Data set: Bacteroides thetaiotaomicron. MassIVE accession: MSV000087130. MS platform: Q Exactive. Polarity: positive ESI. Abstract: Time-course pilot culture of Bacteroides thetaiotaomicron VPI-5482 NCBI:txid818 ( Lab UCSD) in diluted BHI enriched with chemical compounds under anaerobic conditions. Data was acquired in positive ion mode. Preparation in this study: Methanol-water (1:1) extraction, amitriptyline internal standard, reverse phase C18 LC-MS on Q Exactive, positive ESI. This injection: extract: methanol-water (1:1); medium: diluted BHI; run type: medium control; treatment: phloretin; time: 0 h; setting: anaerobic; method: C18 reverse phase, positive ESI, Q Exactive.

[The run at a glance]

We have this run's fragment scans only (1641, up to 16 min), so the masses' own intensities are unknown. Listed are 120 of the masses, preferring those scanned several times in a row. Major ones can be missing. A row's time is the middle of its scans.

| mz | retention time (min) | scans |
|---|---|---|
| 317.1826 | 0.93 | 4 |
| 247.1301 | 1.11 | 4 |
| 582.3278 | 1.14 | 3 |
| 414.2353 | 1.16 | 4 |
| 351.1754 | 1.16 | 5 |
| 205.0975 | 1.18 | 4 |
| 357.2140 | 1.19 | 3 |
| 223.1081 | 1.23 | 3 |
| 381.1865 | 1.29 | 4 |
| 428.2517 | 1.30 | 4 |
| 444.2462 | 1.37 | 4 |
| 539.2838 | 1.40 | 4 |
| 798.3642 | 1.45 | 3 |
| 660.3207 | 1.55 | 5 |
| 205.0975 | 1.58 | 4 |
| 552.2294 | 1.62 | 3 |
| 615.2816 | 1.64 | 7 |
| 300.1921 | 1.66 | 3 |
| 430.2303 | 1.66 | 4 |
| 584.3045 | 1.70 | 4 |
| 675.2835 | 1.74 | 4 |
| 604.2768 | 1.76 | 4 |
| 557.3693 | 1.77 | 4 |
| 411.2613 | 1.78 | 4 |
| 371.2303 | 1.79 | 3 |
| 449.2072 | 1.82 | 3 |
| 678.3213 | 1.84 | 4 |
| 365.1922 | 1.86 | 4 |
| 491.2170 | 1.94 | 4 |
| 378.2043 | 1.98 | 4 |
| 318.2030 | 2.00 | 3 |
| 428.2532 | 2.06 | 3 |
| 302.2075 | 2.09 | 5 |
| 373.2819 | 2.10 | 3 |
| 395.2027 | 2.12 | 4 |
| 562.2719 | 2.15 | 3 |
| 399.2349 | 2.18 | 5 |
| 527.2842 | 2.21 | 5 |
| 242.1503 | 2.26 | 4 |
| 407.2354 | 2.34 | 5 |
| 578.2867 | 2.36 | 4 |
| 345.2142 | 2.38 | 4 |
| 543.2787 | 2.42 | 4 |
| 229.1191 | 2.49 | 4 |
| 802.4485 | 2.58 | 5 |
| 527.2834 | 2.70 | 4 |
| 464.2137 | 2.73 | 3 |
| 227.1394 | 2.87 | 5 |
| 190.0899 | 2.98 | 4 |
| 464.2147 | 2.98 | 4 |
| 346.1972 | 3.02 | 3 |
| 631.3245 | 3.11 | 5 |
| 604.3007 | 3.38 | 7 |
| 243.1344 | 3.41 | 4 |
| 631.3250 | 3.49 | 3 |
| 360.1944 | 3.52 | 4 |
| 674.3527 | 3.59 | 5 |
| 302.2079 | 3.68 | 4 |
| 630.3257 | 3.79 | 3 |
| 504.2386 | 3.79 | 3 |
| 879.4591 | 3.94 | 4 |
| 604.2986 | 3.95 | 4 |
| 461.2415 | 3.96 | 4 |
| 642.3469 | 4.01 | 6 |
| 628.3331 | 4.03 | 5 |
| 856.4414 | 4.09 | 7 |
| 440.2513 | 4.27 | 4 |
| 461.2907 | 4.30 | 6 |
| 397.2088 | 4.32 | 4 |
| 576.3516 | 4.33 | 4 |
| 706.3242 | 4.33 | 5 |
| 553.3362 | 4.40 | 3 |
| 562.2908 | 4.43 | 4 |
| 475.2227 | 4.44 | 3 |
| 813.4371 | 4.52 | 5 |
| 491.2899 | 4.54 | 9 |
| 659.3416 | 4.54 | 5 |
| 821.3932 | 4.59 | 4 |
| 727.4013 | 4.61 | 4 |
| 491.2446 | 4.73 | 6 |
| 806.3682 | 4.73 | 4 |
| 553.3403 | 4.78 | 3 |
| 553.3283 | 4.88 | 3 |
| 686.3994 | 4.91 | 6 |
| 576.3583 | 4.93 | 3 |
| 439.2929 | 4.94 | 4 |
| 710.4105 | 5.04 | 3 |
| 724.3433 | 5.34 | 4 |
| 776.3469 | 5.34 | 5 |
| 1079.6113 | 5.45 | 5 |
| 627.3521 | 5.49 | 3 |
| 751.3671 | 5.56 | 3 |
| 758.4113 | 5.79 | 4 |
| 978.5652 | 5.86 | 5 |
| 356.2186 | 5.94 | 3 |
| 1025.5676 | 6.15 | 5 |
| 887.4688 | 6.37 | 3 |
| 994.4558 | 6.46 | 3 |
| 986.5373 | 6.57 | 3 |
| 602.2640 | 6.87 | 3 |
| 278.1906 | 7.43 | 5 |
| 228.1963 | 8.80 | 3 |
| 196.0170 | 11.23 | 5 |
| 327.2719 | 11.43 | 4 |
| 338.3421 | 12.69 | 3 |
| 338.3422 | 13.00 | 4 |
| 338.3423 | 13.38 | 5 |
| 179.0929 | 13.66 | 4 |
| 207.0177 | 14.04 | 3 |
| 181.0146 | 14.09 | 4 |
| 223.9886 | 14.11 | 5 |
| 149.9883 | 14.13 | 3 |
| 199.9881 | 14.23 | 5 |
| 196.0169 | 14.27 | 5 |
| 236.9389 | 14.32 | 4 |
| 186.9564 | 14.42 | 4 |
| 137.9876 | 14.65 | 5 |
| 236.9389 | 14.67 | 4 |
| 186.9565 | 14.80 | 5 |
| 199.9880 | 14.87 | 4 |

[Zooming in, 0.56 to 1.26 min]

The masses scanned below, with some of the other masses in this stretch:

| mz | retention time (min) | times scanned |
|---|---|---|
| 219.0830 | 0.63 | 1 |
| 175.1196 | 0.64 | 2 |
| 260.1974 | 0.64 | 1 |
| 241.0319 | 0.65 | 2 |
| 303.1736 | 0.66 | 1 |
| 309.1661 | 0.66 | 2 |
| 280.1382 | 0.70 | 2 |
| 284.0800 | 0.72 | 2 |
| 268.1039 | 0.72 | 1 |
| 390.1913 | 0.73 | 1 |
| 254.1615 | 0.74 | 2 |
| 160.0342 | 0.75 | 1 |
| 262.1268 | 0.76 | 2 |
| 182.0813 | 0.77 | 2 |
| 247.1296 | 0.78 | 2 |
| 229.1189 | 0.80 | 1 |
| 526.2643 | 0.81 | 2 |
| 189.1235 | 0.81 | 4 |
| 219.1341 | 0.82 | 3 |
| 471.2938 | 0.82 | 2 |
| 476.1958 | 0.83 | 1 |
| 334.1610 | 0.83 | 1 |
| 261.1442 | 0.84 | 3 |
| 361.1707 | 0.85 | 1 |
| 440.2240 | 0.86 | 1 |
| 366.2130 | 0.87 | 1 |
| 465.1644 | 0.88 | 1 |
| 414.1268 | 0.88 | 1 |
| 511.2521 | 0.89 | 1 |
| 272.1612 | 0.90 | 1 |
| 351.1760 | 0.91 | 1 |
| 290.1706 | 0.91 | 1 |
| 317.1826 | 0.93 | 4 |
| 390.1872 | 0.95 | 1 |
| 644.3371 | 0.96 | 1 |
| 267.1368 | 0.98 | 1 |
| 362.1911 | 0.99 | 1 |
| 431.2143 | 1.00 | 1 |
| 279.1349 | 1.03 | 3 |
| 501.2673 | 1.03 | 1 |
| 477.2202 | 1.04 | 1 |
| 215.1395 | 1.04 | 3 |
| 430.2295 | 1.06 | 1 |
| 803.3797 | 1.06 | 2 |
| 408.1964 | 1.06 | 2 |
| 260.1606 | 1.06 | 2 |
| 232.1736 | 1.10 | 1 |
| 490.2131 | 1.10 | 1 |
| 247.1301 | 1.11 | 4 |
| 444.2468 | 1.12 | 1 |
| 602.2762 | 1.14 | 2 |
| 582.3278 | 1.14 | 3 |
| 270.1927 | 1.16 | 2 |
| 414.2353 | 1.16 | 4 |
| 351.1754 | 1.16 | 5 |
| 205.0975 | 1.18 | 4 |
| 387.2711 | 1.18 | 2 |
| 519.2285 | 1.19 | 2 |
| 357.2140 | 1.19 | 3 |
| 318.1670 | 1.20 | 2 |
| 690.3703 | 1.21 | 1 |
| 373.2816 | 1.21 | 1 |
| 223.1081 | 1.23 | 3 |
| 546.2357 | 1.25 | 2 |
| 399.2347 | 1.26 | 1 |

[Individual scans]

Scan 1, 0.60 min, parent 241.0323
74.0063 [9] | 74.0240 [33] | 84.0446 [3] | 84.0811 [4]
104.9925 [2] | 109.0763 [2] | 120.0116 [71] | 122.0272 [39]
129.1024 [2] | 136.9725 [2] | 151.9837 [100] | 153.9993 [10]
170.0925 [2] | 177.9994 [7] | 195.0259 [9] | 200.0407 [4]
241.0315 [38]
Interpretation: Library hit: Cystine; C6H12N2O4S2; [M+H]+; NC(CSSCC(N)C(=O)O)C(=O)O.
Peaks:
74.0063 C2H4NS+
74.0240 C2H4NO2+
120.0116 C3H6NO2S+
122.0272 C3H8NO2S+
136.9725 C3H5O2S2+
151.9837 C3H6NO2S2+ (loss of C3H7NO2)
153.9993 C3H8NO2S2+ (loss of C3H5NO2)
177.9994 C5H8NO2S2+ (loss of CH5NO2)
195.0259 C5H11N2O2S2+ (loss of CH2O2)
241.0315 C6H13N2O4S2+ (precursor)

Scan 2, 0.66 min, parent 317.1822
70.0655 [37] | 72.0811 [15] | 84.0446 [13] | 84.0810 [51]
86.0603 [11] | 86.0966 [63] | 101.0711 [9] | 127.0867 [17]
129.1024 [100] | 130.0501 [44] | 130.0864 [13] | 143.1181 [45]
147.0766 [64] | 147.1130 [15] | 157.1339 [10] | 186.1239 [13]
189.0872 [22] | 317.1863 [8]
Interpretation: Likely formula C13H24N4O5 ([M+H]+, ion C13H25N4O5+). Confidence 0.97.
Peaks:
70.0655 C4H8N+
72.0811 C4H10N+
84.0446 C4H6NO+
84.0810 C5H10N+
86.0603 C4H8NO+
86.0966 C5H12N+
101.0711 C4H9N2O+
127.0867 C6H11N2O+
129.1024 C6H13N2O+
130.0501 C5H8NO3+
130.0864 C6H12NO2+
143.1181 C7H15N2O+
147.0766 C5H11N2O3+
147.1130 C6H15N2O2+
157.1339 C8H17N2O+
186.1239 C8H16N3O2+
189.0872 C7H13N2O4+

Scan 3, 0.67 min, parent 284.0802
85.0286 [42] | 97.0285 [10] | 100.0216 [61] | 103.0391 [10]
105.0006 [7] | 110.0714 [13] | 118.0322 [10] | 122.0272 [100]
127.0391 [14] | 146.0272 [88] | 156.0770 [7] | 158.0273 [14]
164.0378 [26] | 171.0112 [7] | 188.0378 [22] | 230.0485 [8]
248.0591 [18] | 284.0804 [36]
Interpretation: Likely formula C9H17NO7S ([M+H]+, ion C9H18NO7S+). Confidence 0.96.
Chance of each structure for C9H17NO7S [M+H]+:
O=C(O)C1CSC(C(O)C(O)C(O)C(O)CO)N1 (0.16)
O=C(O)C(CS)NC1OC(CO)C(O)C(O)C1O (0.04)
O=CC(NC(CS)C(=O)O)C(O)C(O)C(O)CO (0.04)
other (0.76)
Peaks:
85.0286 C4H5O2+
97.0285 C5H5O2+
100.0216 C4H6NS+
103.0391 C4H7O3+
105.0006 C3H5O2S+
118.0322 C4H8NOS+
122.0272 C3H8NO2S+
127.0391 C6H7O3+
146.0272 C5H8NO2S+
158.0273 C6H8NO2S+
164.0378 C5H10NO3S+
171.0112 C7H7O3S+
188.0378 C7H10NO3S+
230.0485 C9H12NO4S+ (loss of 3 H2O)
248.0591 C9H14NO5S+ (loss of 2 H2O)
284.0804 C9H18NO7S+ (precursor)

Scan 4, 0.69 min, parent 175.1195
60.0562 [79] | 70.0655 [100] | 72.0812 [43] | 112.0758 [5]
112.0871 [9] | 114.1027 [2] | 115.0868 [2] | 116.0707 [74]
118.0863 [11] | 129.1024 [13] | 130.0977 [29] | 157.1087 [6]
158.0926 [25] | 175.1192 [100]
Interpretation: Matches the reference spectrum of Arginine. Formula C6H14N4O2, ion [M+H]+, structure N=C(N)NCCCC(N)C(=O)O. Compound class: Carboxylic acids and derivatives.
Peaks:
70.0655 C4H8N+
72.0812 C4H10N+
112.0871 C5H10N3+ (loss of CH5NO2)
114.1027 C5H12N3+ (loss of CH3NO2)
115.0868 C5H11N2O+ (loss of CH4N2O)
116.0707 C5H10NO2+ (*CCCC(N)C(=O)O)
130.0977 C5H12N3O+ (loss of CH3NO)
157.1087 C6H13N4O+ (loss of H2O)
158.0926 C6H12N3O2+ (loss of NH3)
175.1192 C6H15N4O2+ (precursor)

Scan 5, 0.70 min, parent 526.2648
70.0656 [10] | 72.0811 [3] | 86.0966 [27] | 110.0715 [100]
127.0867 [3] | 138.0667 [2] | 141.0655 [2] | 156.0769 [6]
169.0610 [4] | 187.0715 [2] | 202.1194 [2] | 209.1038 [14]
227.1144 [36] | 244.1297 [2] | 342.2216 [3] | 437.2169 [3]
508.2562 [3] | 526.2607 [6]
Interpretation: Likely formula C22H35N7O8 ([M+H]+, ion C22H36N7O8+). Confidence 0.99. Likely class: Polypeptides.
Chance of each structure for C22H35N7O8 [M+H]+:
CCC(C)C(NC(=O)CNC(=O)C(N)CCC(=O)O)C(=O)NC(Cc1cnc[nH]1)C(=O)NC(C)C(=O)O (in silico) (0.14)
CC(C)CC(NC(=O)CNC(=O)C(N)CCC(=O)O)C(=O)NC(Cc1cnc[nH]1)C(=O)NC(C)C(=O)O (0.08)
other (0.78)
Peaks:
70.0656 C4H8N+
86.0966 C5H12N+
110.0715 C5H8N3+
156.0769 C6H10N3O2+
209.1038 C9H13N4O2+
227.1144 C9H15N4O3+
526.2607 C22H36N7O8+ (precursor)

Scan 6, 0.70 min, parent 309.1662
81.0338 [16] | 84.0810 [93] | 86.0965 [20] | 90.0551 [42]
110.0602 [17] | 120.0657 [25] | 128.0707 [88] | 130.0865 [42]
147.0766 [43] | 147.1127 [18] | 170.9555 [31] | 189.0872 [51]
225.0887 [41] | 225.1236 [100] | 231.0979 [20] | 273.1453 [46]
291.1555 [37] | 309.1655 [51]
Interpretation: Tentative: fructosyl-lysine (C12H24N2O7, [M+H]+), NC(CCCCNCC(=O)C(O)C(O)C(O)CO)C(=O)O, or a close isomer. Belongs to Organic acids and derivatives / Carboxylic acids and derivatives.
Peaks:
81.0338 C5H5O+
84.0810 C5H10N+
110.0602 C6H8NO+
128.0707 C6H10NO2+
130.0865 C6H12NO2+
147.0766 C5H11N2O3+
147.1127 C6H15N2O2+
225.1236 C11H17N2O3+
273.1453 C12H21N2O5+ (loss of 2 H2O)
291.1555 C12H23N2O6+ (loss of H2O)
309.1655 C12H25N2O7+ (precursor)

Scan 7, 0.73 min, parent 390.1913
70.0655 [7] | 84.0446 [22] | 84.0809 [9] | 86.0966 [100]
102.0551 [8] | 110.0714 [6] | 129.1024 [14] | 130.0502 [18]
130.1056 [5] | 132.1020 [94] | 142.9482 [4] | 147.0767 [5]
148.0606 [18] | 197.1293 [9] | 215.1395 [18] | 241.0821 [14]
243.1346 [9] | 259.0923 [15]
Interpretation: By mass alone: 148.0606 C5H10NO4+, 147.0767 C5H11N2O3+, 132.1020 C6H14NO2+, 130.0502 C5H8NO3+, 129.1024 C6H13N2O+, 110.0714 C5H8N3+, 102.0551 C4H8NO2+, 86.0966 C5H12N+, 84.0809 C5H10N+, 84.0446 C4H6NO+, 70.0655 C4H8N+. Possible markers: 86.0966 (leucine or isoleucine immonium), 84.0446 (glutamate or glutamine fragment). Formula: undetermined. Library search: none.

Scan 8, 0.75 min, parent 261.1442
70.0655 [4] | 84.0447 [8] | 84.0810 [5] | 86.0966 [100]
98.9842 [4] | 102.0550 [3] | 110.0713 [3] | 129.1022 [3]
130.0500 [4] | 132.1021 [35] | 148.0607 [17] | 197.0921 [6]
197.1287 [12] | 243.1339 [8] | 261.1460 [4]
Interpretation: [M+H]+ of C11H20N2O5. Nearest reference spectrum Leu-Glu, CC(C)CC(N)C(=O)NC(CCC(=O)O)C(=O)O; the fit is partial, so an isomer is as likely.
Peaks:
70.0655 C4H8N+
84.0447 C4H6NO+
84.0810 C5H10N+
86.0966 C5H12N+
102.0550 C4H8NO2+
129.1022 C6H13N2O+
130.0500 C5H8NO3+
148.0607 C5H10NO4+
243.1339 C11H19N2O4+ (loss of H2O)
261.1460 C11H21N2O5+ (precursor)

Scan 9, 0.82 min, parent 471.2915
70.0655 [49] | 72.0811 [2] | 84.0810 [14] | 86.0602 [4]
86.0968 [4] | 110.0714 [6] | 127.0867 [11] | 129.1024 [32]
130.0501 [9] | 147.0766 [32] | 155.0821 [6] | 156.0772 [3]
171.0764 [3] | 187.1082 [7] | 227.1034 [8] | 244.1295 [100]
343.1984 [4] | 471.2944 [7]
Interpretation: Likely formula C21H38N6O6 ([M+H]+, ion C21H39N6O6+). Confidence 1.00. Likely class: Carboxylic acids and derivatives.
Chance of each structure for C21H38N6O6 [M+H]+:
CC(C)C(NC(=O)C(N)CCCCN)C(=O)N1CCCC1C(=O)NC(CCC(N)=O)C(=O)O (in silico) (0.21)
other (0.79)
Peaks:
70.0655 C4H8N+
84.0810 C5H10N+
86.0602 C4H8NO+
110.0714 C5H8N3+
127.0867 C6H11N2O+
129.1024 C6H13N2O+
130.0501 C5H8NO3+
147.0766 C5H11N2O3+
155.0821 C7H11N2O2+
187.1082 C8H15N2O3+
244.1295 C10H18N3O4+
471.2944 C21H39N6O6+ (precursor)

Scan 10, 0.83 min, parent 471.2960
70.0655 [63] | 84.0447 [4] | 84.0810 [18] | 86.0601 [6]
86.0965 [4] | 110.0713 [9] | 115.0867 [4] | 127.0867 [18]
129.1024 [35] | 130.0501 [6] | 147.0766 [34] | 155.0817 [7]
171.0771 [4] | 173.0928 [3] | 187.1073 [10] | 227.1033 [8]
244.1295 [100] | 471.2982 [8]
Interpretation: By mass alone: 155.0817 C7H11N2O2+, 147.0766 C5H11N2O3+, 130.0501 C5H8NO3+, 129.1024 C6H13N2O+, 127.0867 C6H11N2O+, 110.0713 C5H8N3+, 86.0601 C4H8NO+, 84.0810 C5H10N+, 70.0655 C4H8N+. Possible markers: 84.0810 (lysine or pipecolate immonium), 70.0655 (proline immonium). Formula: undetermined. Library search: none.

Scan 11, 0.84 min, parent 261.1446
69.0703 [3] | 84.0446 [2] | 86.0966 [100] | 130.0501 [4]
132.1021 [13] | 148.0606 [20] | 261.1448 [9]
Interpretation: Tentative: Leu-Glu (C11H20N2O5, [M+H]+), CC(C)CC(N)C(=O)NC(CCC(=O)O)C(=O)O, or a close isomer. Ambiguous: Isoleucylglutamate (CCC(C)C(N)C(=O)NC(CCC(=O)O)C(=O)O) fits too.
Peaks:
69.0703 C5H9+
84.0446 C4H6NO+
86.0966 C5H12N+
130.0501 C5H8NO3+
148.0606 C5H10NO4+
261.1448 C11H21N2O5+ (precursor)

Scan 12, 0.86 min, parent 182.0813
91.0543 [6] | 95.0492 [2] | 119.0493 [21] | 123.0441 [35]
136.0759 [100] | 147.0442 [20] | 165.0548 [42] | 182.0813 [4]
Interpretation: Neutral formula C9H11NO3 ([M+H]+); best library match Tyrosine, SMILES NC(Cc1ccc(O)cc1)C(=O)O. Regioisomers cannot be ruled out by MS2. Class: Organic acids and derivatives > Carboxylic acids and derivatives.
Peaks:
91.0543 C7H7+ (loss of C2H5NO3)
95.0492 C6H7O+ (loss of C3H5NO2)
119.0493 C8H7O+ (loss of CH5NO2)
123.0441 C7H7O2+ (loss of C2H5NO)
136.0759 C8H10NO+ (loss of CH2O2)
147.0442 C9H7O2+ (loss of H2O + NH3)
165.0548 C9H9O3+ (loss of NH3)
182.0813 C9H12NO3+ (precursor)

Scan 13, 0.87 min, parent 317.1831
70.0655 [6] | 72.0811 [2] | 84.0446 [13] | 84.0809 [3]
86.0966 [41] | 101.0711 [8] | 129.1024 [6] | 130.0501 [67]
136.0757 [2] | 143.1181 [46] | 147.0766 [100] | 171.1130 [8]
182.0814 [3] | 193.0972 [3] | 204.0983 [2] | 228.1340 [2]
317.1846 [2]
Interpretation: Likely formula C13H24N4O5 ([M+H]+, ion C13H25N4O5+). Confidence 1.00.
Chance of each structure for C13H24N4O5 [M+H]+:
Gly-Leu-Gln, CC(C)CC(NC(=O)CN)C(=O)NC(CCC(N)=O)C(=O)O (0.17)
Gly-Ile-Gln, CCC(C)C(NC(=O)CN)C(=O)NC(CCC(N)=O)C(=O)O (0.12)
other (0.71)
Peaks:
70.0655 C4H8N+
84.0446 C4H6NO+
86.0966 C5H12N+
101.0711 C4H9N2O+
129.1024 C6H13N2O+
130.0501 C5H8NO3+
143.1181 C7H15N2O+
147.0766 C5H11N2O3+
171.1130 C8H15N2O2+
317.1846 C13H25N4O5+ (precursor)

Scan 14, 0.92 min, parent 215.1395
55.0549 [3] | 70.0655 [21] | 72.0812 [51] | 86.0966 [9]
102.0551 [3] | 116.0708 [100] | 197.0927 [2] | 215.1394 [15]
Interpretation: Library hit: Valylproline; C10H18N2O3; [M+H]+; C1CCN(C(=O)C(N)C(C)C)C1C(=O)O.
Peaks:
55.0549 C4H7+
70.0655 C4H8N+ pyrrolinium (proline/pyrrolidine immonium)
72.0812 C4H10N+ valine immonium
86.0966 C5H12N+
116.0708 C5H10NO2+ (*N1CCCC1C(=O)O)
215.1394 C10H19N2O3+ (precursor)

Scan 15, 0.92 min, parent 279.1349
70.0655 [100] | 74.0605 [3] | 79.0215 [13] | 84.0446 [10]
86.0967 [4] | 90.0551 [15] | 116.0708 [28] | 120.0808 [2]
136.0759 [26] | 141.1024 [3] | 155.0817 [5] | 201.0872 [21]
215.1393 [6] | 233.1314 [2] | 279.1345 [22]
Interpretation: Likely formula C14H18N2O4 ([M+H]+, ion C14H19N2O4+). Confidence 0.98. Likely class: Carboxylic acids and derivatives.
Peaks:
70.0655 C4H8N+
84.0446 C4H6NO+
86.0967 C5H12N+
90.0551 C3H8NO2+
116.0708 C5H10NO2+
136.0759 C8H10NO+
155.0817 C7H11N2O2+
201.0872 C8H13N2O4+ (loss of C6H6)
279.1345 C14H19N2O4+ (precursor)

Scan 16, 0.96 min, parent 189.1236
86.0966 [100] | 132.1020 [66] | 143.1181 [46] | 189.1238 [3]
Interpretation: Ion formula C8H17N2O3+; adduct and structure open. Confidence 1.00. Likely class: Carboxylic acids and derivatives.
Peaks:
86.0966 C5H12N+
132.1020 C6H14NO2+ (loss of C2H3NO)
143.1181 C7H15N2O+ (loss of CH2O2)
189.1238 C8H17N2O3+ (precursor)

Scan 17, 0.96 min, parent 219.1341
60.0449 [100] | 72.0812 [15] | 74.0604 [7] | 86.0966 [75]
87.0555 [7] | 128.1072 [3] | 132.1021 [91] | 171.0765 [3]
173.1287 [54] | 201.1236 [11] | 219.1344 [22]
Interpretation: Serylleucine, C9H18N2O4, [M+H]+, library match (level 2). SMILES CC(C)CC(NC(=O)C(N)CO)C(=O)O The isomer Ser-Ile (CCC(C)C(NC(=O)C(N)CO)C(=O)O) fits about as well. Class: Carboxylic acids and derivatives.
Peaks:
60.0449 C2H6NO+
72.0812 C4H10N+
74.0604 C3H8NO+
86.0966 C5H12N+
87.0555 C3H7N2O+
128.1072 C7H14NO+ (loss of C2H5NO3)
132.1021 C6H14NO2+ (loss of C3H5NO2)
173.1287 C8H17N2O2+ (loss of CH2O2)
201.1236 C9H17N2O3+ (loss of H2O)
219.1344 C9H19N2O4+ (precursor)

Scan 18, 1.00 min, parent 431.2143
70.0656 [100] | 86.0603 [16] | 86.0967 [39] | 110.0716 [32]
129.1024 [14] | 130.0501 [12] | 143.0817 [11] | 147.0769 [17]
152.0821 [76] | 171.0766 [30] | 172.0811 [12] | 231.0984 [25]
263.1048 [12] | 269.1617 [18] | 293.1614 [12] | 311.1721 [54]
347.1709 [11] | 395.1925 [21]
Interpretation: Likely formula C18H30N4O8 ([M+H]+, ion C18H31N4O8+). Confidence 0.74.
Chance of each structure for C18H30N4O8 [M+H]+:
CC(C)CC(NC(=O)C(Cc1c[nH]cn1)NCC1(O)OC(CO)C(O)C1O)C(=O)O (in silico) (0.06)
CC(C)CC(NC(=O)C(Cc1cnc[nH]1)NC1OC(CO)C(O)C(O)C1O)C(=O)O (0.05)
CCC(C)C(NC(=O)C(Cc1c[nH]cn1)NCC1(O)OC(CO)C(O)C1O)C(=O)O (in silico) (0.03)
other (0.86)
Peaks:
70.0656 C4H8N+
86.0603 C4H8NO+
86.0967 C5H12N+
110.0716 C5H8N3+
129.1024 C6H13N2O+
130.0501 C5H8NO3+
143.0817 C6H11N2O2+
147.0769 C5H11N2O3+
152.0821 C7H10N3O+
171.0766 C7H11N2O3+
231.0984 C9H15N2O5+
269.1617 C12H21N4O3+
293.1614 C14H21N4O3+
311.1721 C14H23N4O4+
395.1925 C18H27N4O6+ (loss of 2 H2O)

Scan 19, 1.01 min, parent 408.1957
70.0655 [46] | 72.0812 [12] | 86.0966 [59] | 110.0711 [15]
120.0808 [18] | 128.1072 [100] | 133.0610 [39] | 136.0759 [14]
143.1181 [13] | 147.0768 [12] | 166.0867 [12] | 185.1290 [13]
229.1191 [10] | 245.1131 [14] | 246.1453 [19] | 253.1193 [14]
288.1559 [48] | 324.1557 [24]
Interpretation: By mass alone: 166.0867 C9H12NO2+, 147.0768 C5H11N2O3+, 143.1181 C7H15N2O+, 136.0759 C8H10NO+, 128.1072 C7H14NO+, 120.0808 C8H10N+, 110.0711 C5H8N3+, 86.0966 C5H12N+, 72.0812 C4H10N+, 70.0655 C4H8N+. Possible markers: 120.0808 (phenylalanine immonium), 86.0966 (leucine or isoleucine immonium), 70.0655 (proline immonium). Formula: undetermined. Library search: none.

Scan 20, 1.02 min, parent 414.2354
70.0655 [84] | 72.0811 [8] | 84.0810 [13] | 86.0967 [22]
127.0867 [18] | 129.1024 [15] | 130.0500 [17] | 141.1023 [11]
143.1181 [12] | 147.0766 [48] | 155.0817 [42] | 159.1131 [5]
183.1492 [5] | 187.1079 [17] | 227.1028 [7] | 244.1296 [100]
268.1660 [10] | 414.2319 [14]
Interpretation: Likely formula C18H31N5O6 ([M+H]+, ion C18H32N5O6+). Confidence 1.00.
Peaks:
70.0655 C4H8N+
72.0811 C4H10N+
84.0810 C5H10N+
86.0967 C5H12N+
127.0867 C6H11N2O+
129.1024 C6H13N2O+
130.0500 C5H8NO3+
141.1023 C7H13N2O+
143.1181 C7H15N2O+
147.0766 C5H11N2O3+
155.0817 C7H11N2O2+
159.1131 C7H15N2O2+
183.1492 C10H19N2O+
187.1079 C8H15N2O3+
227.1028 C10H15N2O4+
244.1296 C10H18N3O4+
268.1660 C13H22N3O3+
414.2319 C18H32N5O6+ (precursor)

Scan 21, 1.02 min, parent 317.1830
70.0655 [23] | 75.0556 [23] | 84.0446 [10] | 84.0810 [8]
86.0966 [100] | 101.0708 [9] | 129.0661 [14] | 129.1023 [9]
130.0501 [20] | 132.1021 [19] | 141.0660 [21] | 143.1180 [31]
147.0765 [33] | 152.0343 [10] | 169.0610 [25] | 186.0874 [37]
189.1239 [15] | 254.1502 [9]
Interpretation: Likely formula C13H24N4O5 ([M+H]+, ion C13H25N4O5+). Confidence 0.78.
Chance of each structure for C13H24N4O5 [M+H]+:
Gly-Gln-Ile, CCC(C)C(NC(=O)C(CCC(N)=O)NC(=O)CN)C(=O)O (0.06)
Gln-Gly-Ile, CCC(C)C(NC(=O)CNC(=O)C(N)CCC(N)=O)C(=O)O (0.05)
Gly-Ile-Gln, CCC(C)C(NC(=O)CN)C(=O)NC(CCC(N)=O)C(=O)O (0.05)
CCC(C)C(NC(=O)CNC(=O)C(C)NC(=O)CN)C(=O)O (in silico) (0.04)
other (0.80)
Peaks:
70.0655 C4H8N+
75.0556 C2H7N2O+
84.0446 C4H6NO+
84.0810 C5H10N+
86.0966 C5H12N+
101.0708 C4H9N2O+
129.0661 C5H9N2O2+
129.1023 C6H13N2O+
130.0501 C5H8NO3+
132.1021 C6H14NO2+
141.0660 C6H9N2O2+
143.1180 C7H15N2O+
147.0765 C5H11N2O3+
152.0343 C7H6NO3+
169.0610 C7H9N2O3+
186.0874 C7H12N3O3+
189.1239 C8H17N2O3+
254.1502 C12H20N3O3+ (loss of CH5NO2)

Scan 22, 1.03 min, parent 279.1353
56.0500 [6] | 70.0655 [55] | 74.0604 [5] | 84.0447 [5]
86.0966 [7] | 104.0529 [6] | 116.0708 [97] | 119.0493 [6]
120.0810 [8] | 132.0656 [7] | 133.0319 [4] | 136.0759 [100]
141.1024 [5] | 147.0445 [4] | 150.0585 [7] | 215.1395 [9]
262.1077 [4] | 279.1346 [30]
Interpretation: Neutral formula C14H18N2O4 ([M+H]+); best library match tyrosyl-proline, SMILES c1cc(CC(N)C(=O)N2CCCC2C(=O)O)ccc1O. (Organic acids and derivatives > Carboxylic acids and derivatives).
Peaks:
70.0655 C4H8N+ pyrrolinium (proline/pyrrolidine immonium)
84.0447 C4H6NO+
86.0966 C5H12N+
116.0708 C5H10NO2+ (*N1CCCC1C(=O)O)
119.0493 C8H7O+
120.0810 C8H10N+ phenylalanine immonium
136.0759 C8H10NO+ tyrosine immonium
147.0445 C9H7O2+
262.1077 C14H16NO4+ (loss of NH3)
279.1346 C14H19N2O4+ (precursor)

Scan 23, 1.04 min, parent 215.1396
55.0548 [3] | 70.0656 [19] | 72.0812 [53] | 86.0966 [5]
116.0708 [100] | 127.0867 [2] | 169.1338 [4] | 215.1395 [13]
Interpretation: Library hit: Valylproline; C10H18N2O3; [M+H]+; OC(=O)C1CCCN1C(=O)C(N)C(C)C. (Organic acids and derivatives / Carboxylic acids and derivatives).
Peaks:
55.0548 C4H7+
70.0656 C4H8N+ pyrrolinium (proline/pyrrolidine immonium)
72.0812 C4H10N+ valine immonium
86.0966 C5H12N+
116.0708 C5H10NO2+ (*N1CCCC1C(=O)O)
127.0867 C6H11N2O+ (loss of C4H8O2)
215.1395 C10H19N2O3+ (precursor)

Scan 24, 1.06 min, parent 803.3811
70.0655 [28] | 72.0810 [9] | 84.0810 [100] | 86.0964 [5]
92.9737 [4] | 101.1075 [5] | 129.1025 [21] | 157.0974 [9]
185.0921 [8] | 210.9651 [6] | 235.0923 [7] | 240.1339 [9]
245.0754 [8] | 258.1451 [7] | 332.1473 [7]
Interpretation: Ion formula C33H55N8O15+; adduct and structure open. Confidence 0.90.
Peaks:
70.0655 C4H8N+
72.0810 C4H10N+
84.0810 C5H10N+
86.0964 C5H12N+
101.1075 C5H13N2+
129.1025 C6H13N2O+
157.0974 C7H13N2O2+
185.0921 C8H13N2O3+
235.0923 C8H15N2O6+
240.1339 C11H18N3O3+
258.1451 C11H20N3O4+
332.1473 C14H18N7O3+

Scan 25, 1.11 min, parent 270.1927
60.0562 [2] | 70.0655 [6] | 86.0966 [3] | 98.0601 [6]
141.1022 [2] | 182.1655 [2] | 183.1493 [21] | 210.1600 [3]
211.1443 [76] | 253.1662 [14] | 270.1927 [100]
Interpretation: Likely formula C12H23N5O2 ([M+H]+, ion C12H24N5O2+). Confidence 0.98. Likely class: Carboxylic acids and derivatives.
Chance of each structure for C12H23N5O2 [M+H]+:
cyclo(L-Leu-Arg), CC(C)CC1NC(=O)C(CCCNC(=N)N)NC1=O (0.44)
CCC(C)C1NC(=O)C(CCCNC(=N)N)NC1=O (in silico) (0.07)
other (0.49)
Peaks:
70.0655 C4H8N+
98.0601 C5H8NO+
183.1493 C10H19N2O+ (loss of C2H5N3O)
211.1443 C11H19N2O2+ (loss of CH5N3)
253.1662 C12H21N4O2+ (loss of NH3)
270.1927 C12H24N5O2+ (precursor)

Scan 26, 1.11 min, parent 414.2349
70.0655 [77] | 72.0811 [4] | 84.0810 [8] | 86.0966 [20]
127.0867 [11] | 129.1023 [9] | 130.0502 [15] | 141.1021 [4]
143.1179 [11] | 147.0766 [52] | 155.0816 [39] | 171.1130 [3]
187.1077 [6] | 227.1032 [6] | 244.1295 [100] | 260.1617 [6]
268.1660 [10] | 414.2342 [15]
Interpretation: Likely formula C18H31N5O6 ([M+H]+, ion C18H32N5O6+). Confidence 0.98. Likely class: Polypeptides.
Chance of each structure for C18H31N5O6 [M+H]+:
CC(C)CC(NC(=O)CN)C(=O)N1CCCC1C(=O)NC(CCC(N)=O)C(=O)O (in silico) (0.06)
CCC(C)C(NC(=O)CN)C(=O)N1CCCC1C(=O)NC(CCC(N)=O)C(=O)O (in silico) (0.05)
other (0.89)
Peaks:
70.0655 C4H8N+
72.0811 C4H10N+
84.0810 C5H10N+
86.0966 C5H12N+
127.0867 C6H11N2O+
129.1023 C6H13N2O+
130.0502 C5H8NO3+
143.1179 C7H15N2O+
147.0766 C5H11N2O3+
155.0816 C7H11N2O2+
187.1077 C8H15N2O3+
227.1032 C10H15N2O4+
244.1295 C10H18N3O4+
260.1617 C11H22N3O4+
268.1660 C13H22N3O3+
414.2342 C18H32N5O6+ (precursor)

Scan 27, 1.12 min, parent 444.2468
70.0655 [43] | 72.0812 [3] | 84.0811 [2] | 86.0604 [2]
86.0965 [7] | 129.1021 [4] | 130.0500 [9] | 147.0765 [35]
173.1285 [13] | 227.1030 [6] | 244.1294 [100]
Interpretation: Likely formula C19H33N5O7 ([M+H]+, ion C19H34N5O7+). Confidence 0.98.
Peaks:
70.0655 C4H8N+
86.0965 C5H12N+
130.0500 C5H8NO3+
147.0765 C5H11N2O3+
173.1285 C8H17N2O2+
227.1030 C10H15N2O4+
244.1294 C10H18N3O4+

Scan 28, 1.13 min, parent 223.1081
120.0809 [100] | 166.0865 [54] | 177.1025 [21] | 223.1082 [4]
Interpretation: C11H14N2O3, seen as [M+H]+. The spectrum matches Glycyl-L-phenylalanine, NCC(=O)NC(Cc1ccccc1)C(=O)O (MSI level 2). Belongs to Organic acids and derivatives > Carboxylic acids and derivatives.
Peaks:
120.0809 C8H10N+ phenylalanine immonium
166.0865 C9H12NO2+ (*NC(Cc1ccccc1)C(=O)O)
177.1025 C10H13N2O+ (loss of CH2O2)
223.1082 C11H15N2O3+ (precursor)

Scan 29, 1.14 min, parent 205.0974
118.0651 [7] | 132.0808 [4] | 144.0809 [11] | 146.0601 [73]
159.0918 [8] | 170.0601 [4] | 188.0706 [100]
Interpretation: [M+H]+, C11H12N2O2, NC(Cc1c[nH]c2ccccc12)C(=O)O, Tryptophan [level 2] The spectrum does not separate it from O=C(O)CNCc1c[nH]c2ccccc12.
Peaks:
118.0651 C8H8N+ (loss of C3H5NO2)
132.0808 C9H10N+ (loss of C2H3NO2)
144.0809 C10H10N+ (loss of CH3NO2)
146.0601 C9H8NO+ (loss of C2H5NO)
159.0918 C10H11N2+ (loss of CH2O2)
170.0601 C11H8NO+ (loss of H2O + NH3)
188.0706 C11H10NO2+ (loss of NH3)

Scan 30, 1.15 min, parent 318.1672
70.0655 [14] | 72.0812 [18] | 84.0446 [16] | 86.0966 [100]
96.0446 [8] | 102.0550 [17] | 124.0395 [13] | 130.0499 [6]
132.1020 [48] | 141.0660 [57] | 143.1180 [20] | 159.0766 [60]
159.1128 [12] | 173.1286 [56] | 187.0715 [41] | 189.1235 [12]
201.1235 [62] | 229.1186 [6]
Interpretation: Likely formula C13H23N3O6 ([M+H]+, ion C13H24N3O6+). Confidence 0.98.
Chance of each structure for C13H23N3O6 [M+H]+:
Glu-Gly-Ile, CCC(C)C(NC(=O)CNC(=O)C(N)CCC(=O)O)C(=O)O (0.09)
Glu-Gly-Leu, CC(C)CC(NC(=O)CNC(=O)C(N)CCC(=O)O)C(=O)O (0.04)
Gly-Glu-Ile, CCC(C)C(NC(=O)C(CCC(=O)O)NC(=O)CN)C(=O)O (0.04)
Gly-Glu-Leu, CC(C)CC(NC(=O)C(CCC(=O)O)NC(=O)CN)C(=O)O (0.03)
other (0.80)
Peaks:
70.0655 C4H8N+
72.0812 C4H10N+
84.0446 C4H6NO+
86.0966 C5H12N+
96.0446 C5H6NO+
102.0550 C4H8NO2+
124.0395 C6H6NO2+
130.0499 C5H8NO3+
132.1020 C6H14NO2+
141.0660 C6H9N2O2+
143.1180 C7H15N2O+
159.0766 C6H11N2O3+
159.1128 C7H15N2O2+
173.1286 C8H17N2O2+
187.0715 C7H11N2O4+
189.1235 C8H17N2O3+
201.1235 C9H17N2O3+
229.1186 C10H17N2O4+ (loss of C3H7NO2)

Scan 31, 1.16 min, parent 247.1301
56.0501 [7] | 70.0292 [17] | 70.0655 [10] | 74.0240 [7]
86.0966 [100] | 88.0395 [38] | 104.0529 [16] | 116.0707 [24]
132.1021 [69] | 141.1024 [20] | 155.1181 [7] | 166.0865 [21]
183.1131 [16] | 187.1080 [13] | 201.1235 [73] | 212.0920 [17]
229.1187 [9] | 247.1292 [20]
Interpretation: Likely formula C10H18N2O5 ([M+H]+, ion C10H19N2O5+). Confidence 0.94.
Chance of each structure for C10H18N2O5 [M+H]+:
beta-Aspartylleucine, CC(C)CC(NC(=O)CC(N)C(=O)O)C(=O)O (0.43)
Asp-Ile, CCC(C)C(NC(=O)C(N)CC(=O)O)C(=O)O (0.03)
other (0.54)
Peaks:
56.0501 C3H6N+
70.0292 C3H4NO+
70.0655 C4H8N+
74.0240 C2H4NO2+
86.0966 C5H12N+
88.0395 C3H6NO2+
116.0707 C5H10NO2+
132.1021 C6H14NO2+
141.1024 C7H13N2O+
155.1181 C8H15N2O+ (loss of C2H4O4)
166.0865 C9H12NO2+
183.1131 C9H15N2O2+ (loss of CH2O2 + H2O)
187.1080 C8H15N2O3+ (loss of C2H4O2)
201.1235 C9H17N2O3+ (loss of CH2O2)
212.0920 C10H14NO4+ (loss of H2O + NH3)
229.1187 C10H17N2O4+ (loss of H2O)
247.1292 C10H19N2O5+ (precursor)

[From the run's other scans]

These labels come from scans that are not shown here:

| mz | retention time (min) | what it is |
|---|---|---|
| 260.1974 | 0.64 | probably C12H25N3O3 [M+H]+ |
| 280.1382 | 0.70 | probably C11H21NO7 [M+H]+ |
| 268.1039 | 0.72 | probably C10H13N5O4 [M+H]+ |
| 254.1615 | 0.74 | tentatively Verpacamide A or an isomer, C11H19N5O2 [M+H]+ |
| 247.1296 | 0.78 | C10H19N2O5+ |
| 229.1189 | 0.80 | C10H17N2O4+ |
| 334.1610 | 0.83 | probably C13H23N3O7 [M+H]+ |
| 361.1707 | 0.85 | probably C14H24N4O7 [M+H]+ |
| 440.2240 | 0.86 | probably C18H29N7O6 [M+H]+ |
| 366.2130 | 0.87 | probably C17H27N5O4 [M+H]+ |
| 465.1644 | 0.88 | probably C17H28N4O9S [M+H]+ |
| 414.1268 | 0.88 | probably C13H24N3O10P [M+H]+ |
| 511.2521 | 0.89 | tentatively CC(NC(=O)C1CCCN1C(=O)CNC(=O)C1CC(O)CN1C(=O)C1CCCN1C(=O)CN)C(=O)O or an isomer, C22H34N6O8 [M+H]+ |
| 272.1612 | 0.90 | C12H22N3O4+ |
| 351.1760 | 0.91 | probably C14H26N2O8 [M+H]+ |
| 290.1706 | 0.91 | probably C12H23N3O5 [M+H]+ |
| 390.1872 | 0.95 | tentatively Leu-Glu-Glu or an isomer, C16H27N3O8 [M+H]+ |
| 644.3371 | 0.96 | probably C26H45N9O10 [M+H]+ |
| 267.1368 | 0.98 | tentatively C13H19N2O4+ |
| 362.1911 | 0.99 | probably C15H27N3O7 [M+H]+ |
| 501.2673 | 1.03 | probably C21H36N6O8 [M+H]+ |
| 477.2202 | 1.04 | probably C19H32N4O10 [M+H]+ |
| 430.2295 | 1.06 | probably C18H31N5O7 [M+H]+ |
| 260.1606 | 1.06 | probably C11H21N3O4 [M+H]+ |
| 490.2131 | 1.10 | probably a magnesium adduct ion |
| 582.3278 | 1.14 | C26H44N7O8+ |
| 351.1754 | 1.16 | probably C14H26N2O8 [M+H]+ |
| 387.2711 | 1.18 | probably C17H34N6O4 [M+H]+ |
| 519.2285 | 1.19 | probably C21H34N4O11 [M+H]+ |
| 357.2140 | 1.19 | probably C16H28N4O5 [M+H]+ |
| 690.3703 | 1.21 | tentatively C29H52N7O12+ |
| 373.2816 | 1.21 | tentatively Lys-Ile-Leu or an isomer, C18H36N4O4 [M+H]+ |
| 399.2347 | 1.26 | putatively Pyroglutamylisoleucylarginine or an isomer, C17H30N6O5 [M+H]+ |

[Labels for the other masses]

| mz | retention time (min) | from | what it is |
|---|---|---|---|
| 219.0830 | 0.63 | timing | probably [M+2Na-H]+ of the molecule that gives 175.1196 (putatively Arginine) |
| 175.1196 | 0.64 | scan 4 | putatively Arginine, C6H14N4O2 [M+H]+ |
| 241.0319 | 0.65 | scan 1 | putatively Cystine, C6H12N2O4S2 [M+H]+ |
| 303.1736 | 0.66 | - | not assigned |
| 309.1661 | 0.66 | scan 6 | tentatively fructosyl-lysine or an isomer, C12H24N2O7 [M+H]+ |
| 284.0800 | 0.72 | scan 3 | probably C9H17NO7S [M+H]+ |
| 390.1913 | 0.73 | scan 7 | not assigned |
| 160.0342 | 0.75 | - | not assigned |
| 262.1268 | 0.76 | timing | probably [M+H-H2O]+ of the molecule that gives 280.1382 (C11H21NO7) |
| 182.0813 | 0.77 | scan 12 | putatively Tyrosine, C9H11NO3 [M+H]+ |
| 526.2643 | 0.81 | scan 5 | probably C22H35N7O8 [M+H]+ |
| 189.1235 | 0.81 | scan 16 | C8H17N2O3+ |
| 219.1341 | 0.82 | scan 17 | putatively Serylleucine or an isomer, C9H18N2O4 [M+H]+ |
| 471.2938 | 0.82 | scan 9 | probably C21H38N6O6 [M+H]+ |
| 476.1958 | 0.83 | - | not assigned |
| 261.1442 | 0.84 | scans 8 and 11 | tentatively Leu-Glu or an isomer, C11H20N2O5 [M+H]+ |
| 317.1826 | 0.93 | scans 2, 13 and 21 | probably C13H24N4O5 [M+H]+ |
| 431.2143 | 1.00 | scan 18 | probably C18H30N4O8 [M+H]+ |
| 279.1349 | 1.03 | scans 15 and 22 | putatively tyrosyl-proline, C14H18N2O4 [M+H]+ |
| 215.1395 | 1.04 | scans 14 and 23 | putatively Valylproline, C10H18N2O3 [M+H]+ |
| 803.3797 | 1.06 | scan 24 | C33H55N8O15+ |
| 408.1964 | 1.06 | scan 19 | not assigned |
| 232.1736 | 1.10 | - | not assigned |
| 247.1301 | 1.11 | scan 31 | probably C10H18N2O5 [M+H]+ |
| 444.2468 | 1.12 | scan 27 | probably C19H33N5O7 [M+H]+ |
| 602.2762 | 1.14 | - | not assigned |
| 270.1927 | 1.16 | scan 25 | probably C12H23N5O2 [M+H]+ |
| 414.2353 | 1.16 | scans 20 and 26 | probably C18H31N5O6 [M+H]+ |
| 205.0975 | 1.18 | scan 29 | putatively Tryptophan or an isomer, C11H12N2O2 [M+H]+ |
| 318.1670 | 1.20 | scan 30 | probably C13H23N3O6 [M+H]+ |
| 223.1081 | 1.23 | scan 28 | putatively Glycyl-L-phenylalanine, C11H14N2O3 [M+H]+ |
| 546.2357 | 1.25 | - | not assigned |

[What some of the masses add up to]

- At 0.64 min, 2 masses probably come from one molecule, putatively Arginine (C6H14N4O2): 175.1196 [M+H]+ and 219.0830 [M+2Na-H]+.
- At 0.70 min, 2 masses probably come from one molecule, C11H21NO7: 280.1382 [M+H]+ and 262.1268 [M+H-H2O]+.